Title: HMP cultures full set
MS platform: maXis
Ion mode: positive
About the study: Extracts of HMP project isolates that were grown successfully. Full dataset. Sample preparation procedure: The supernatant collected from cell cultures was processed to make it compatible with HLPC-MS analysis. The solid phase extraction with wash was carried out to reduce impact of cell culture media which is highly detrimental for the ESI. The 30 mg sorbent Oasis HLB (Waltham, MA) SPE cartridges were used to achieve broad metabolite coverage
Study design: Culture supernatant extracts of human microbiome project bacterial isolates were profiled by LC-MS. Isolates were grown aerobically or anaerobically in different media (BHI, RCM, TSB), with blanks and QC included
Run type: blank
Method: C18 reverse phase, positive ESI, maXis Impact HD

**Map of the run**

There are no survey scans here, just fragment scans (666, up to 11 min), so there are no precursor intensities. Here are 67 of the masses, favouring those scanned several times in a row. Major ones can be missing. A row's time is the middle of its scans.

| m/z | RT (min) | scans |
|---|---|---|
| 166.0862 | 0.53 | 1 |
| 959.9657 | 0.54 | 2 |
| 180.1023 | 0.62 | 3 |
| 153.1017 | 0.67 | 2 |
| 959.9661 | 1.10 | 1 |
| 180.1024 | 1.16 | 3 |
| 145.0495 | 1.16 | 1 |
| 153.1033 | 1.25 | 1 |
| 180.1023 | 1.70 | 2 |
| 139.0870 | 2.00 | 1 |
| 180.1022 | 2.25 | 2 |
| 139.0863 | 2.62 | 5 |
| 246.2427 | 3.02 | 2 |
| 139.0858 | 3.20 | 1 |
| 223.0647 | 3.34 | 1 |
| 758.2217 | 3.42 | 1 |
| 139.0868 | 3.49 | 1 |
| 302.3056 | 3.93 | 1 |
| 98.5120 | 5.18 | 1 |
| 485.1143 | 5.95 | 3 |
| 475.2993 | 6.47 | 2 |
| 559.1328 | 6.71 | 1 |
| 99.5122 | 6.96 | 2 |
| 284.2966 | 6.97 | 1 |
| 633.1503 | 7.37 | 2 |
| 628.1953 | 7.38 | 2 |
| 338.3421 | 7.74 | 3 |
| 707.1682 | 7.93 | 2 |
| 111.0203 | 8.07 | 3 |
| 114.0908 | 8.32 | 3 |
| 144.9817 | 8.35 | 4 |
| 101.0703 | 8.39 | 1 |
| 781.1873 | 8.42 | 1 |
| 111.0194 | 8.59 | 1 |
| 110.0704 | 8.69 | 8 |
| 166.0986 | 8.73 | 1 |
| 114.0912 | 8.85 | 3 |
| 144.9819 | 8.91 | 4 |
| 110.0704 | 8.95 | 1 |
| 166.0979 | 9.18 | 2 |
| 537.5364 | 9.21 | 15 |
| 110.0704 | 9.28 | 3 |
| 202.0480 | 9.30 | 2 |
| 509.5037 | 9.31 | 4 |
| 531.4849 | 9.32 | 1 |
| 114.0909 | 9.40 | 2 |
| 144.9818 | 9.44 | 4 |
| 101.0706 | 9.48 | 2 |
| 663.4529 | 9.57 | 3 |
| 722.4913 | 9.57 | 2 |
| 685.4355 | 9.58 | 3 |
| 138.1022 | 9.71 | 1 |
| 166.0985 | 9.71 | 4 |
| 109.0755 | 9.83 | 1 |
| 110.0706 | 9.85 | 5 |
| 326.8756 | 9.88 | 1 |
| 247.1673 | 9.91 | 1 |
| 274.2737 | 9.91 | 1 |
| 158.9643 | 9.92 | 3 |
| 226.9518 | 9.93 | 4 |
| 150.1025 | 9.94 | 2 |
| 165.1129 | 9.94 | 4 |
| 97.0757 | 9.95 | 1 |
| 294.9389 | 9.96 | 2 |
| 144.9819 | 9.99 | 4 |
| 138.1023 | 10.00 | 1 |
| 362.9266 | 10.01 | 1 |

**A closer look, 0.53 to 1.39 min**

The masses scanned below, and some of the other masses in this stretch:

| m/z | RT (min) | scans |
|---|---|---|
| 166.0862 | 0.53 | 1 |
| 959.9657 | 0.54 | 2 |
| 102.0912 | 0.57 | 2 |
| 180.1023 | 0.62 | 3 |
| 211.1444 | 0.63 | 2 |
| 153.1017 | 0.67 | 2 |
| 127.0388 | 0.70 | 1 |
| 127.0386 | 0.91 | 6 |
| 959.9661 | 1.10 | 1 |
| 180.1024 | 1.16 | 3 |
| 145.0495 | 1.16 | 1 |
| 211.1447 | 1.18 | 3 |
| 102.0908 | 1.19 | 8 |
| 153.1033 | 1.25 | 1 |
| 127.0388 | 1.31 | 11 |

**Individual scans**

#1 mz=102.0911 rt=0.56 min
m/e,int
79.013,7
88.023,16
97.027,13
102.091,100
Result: Tentative composition C5H12NO+. A better scan would help confirm this.

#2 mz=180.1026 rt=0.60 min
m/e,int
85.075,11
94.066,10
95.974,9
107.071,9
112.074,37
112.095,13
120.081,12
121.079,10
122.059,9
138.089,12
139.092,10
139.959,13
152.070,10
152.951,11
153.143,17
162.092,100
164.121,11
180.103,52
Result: Neutral losses: H2O to 162.092, C2H4O2 to 120.081. Small ions: 120.081 C8H10N+.

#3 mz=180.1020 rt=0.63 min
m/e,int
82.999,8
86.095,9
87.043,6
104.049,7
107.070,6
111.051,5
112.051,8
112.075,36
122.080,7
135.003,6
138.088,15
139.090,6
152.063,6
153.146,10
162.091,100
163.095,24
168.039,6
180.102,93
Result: Fragments: 162.091 C10H12NO+, 112.075 C6H10NO+. C10H14NO2+; most likely C10H13NO2 as [M+H]+. No structure assigned. Estimated probability 0.83.

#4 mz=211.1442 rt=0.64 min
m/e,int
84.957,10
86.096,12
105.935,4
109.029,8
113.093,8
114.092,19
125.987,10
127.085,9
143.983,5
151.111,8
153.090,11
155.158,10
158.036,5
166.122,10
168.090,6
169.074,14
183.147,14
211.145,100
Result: The ion is C11H19N2O2+. A better scan would help confirm this.

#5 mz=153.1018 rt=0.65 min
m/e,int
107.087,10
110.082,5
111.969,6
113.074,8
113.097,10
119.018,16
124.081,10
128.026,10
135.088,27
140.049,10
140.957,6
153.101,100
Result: The ion is C8H13N2O+. A better scan would help confirm this.

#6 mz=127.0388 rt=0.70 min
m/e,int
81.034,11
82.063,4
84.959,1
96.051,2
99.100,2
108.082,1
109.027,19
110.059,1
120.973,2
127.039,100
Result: The ion is C6H7O3+. Estimated probability 1.00.

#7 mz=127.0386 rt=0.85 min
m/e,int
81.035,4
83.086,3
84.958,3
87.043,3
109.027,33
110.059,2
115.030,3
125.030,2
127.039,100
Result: The ion is C6H7O3+. Estimated probability 0.92.

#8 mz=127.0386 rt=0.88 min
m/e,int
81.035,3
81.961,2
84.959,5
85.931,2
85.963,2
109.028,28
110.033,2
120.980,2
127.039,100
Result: The ion is C6H7O3+. Estimated probability 1.00.

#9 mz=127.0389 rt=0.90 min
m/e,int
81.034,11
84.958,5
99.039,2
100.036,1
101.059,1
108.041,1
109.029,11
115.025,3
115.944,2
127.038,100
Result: The ion is C6H7O3+. A better scan would help confirm this. Estimated probability 0.98.

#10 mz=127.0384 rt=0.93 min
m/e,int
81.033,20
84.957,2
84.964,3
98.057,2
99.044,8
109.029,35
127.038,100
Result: Assigned ions: 109.029 C6H5O2+, 99.044 C5H7O2+, 81.033 C5H5O+. The ion is C6H7O3+. Estimated probability 1.00.

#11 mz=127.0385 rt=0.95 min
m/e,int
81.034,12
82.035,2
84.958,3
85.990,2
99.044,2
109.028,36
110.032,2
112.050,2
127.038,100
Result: The ion is C6H7O3+. A better scan would help confirm this. Estimated probability 0.97.

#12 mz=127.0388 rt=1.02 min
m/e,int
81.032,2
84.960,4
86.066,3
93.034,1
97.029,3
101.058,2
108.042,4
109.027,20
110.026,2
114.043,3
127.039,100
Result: Assigned product ions: 109.027 C6H5O2+, 97.029 C5H5O2+, 81.032 C5H5O+. The ion is C6H7O3+. Estimated probability 0.92.

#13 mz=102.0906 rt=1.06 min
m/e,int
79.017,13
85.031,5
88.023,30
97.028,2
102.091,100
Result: The ion is C5H12NO+. A better scan would help confirm this.

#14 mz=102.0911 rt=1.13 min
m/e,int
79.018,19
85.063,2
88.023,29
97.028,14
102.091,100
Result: The ion is C5H12NO+. A better scan would help confirm this.

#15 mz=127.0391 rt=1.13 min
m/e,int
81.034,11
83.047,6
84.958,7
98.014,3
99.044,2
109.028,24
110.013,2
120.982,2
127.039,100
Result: Peaks explained: 109.028 C6H5O2+, 99.044 C5H7O2+, 81.034 C5H5O+. The ion is C6H7O3+. Estimated probability 1.00.

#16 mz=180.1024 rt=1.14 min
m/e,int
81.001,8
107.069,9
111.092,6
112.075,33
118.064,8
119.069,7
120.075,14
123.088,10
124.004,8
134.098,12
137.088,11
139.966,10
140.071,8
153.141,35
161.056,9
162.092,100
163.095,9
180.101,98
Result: Peaks explained: 162.092 C10H12NO+, 140.071 C7H10NO2+, 118.064 C8H8N+, 112.075 C6H10NO+. The ion is C10H14NO2+. Estimated probability 0.97.

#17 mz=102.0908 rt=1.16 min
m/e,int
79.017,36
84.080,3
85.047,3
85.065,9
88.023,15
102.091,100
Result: Fragment formulas: 85.065 C5H9O+, 84.080 C5H10N+. The ion is C5H12NO+.

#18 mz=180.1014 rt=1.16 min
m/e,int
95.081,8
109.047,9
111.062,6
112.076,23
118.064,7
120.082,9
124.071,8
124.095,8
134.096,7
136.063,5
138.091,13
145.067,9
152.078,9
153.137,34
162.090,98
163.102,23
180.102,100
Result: Fragment formulas: 162.090 C10H12NO+, 112.076 C6H10NO+. C10H14NO2+; most likely C10H13NO2 as [M+H]+. No structure assigned. Estimated probability 0.96.

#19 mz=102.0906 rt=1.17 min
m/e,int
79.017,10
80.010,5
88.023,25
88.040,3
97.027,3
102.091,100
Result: The ion is C5H12NO+. A better scan would help confirm this.

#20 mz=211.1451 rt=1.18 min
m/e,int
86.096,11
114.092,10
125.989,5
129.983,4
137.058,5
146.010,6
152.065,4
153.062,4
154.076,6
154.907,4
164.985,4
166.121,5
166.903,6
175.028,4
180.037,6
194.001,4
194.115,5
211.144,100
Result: Fragment formulas: 137.058 C8H9O2+, 114.092 C6H12NO+, 86.096 C5H12N+. Tentative composition C11H19N2O2+.

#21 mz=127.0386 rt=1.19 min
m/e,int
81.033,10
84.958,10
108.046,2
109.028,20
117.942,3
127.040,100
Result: Assigned product ions: 109.028 C6H5O2+, 81.033 C5H5O+. The ion is C6H7O3+. Estimated probability 1.00.

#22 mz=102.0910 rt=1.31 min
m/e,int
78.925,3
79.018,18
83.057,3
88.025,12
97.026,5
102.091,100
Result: Tentative composition C5H12NO+.

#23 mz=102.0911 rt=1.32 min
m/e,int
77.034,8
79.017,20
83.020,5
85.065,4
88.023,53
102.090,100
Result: Tentative composition C5H12NO+.

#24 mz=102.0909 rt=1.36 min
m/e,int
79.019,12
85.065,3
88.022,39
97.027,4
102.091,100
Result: Tentative composition C5H12NO+.

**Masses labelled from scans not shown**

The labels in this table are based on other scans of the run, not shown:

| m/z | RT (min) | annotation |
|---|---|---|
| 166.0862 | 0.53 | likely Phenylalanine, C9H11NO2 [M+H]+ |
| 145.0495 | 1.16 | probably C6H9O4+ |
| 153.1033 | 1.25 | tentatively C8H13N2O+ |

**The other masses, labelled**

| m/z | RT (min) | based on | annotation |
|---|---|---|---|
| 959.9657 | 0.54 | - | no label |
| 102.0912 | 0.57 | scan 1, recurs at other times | tentatively C5H12NO+ (perhaps background, or a peak's tail) |
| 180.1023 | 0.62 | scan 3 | probably C10H13NO2 [M+H]+ |
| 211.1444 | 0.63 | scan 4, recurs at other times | probably C11H19N2O2+ (perhaps background, or a peak's tail) |
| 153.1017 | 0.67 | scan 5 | probably C8H13N2O+ |
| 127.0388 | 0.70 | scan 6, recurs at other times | C6H7O3+ (perhaps background, or a peak's tail) |
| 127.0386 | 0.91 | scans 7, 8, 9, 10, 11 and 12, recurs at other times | C6H7O3+ (perhaps background, or a peak's tail) |
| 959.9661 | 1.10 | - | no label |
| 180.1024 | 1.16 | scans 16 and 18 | probably C10H13NO2 [M+H]+ |
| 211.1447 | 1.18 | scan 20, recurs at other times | tentatively C11H19N2O2+ (perhaps background, or a peak's tail) |
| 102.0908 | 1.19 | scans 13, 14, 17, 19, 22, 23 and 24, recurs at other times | probably C5H12NO+ (perhaps background, or a peak's tail) |
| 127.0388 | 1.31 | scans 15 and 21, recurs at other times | C6H7O3+ (perhaps background, or a peak's tail) |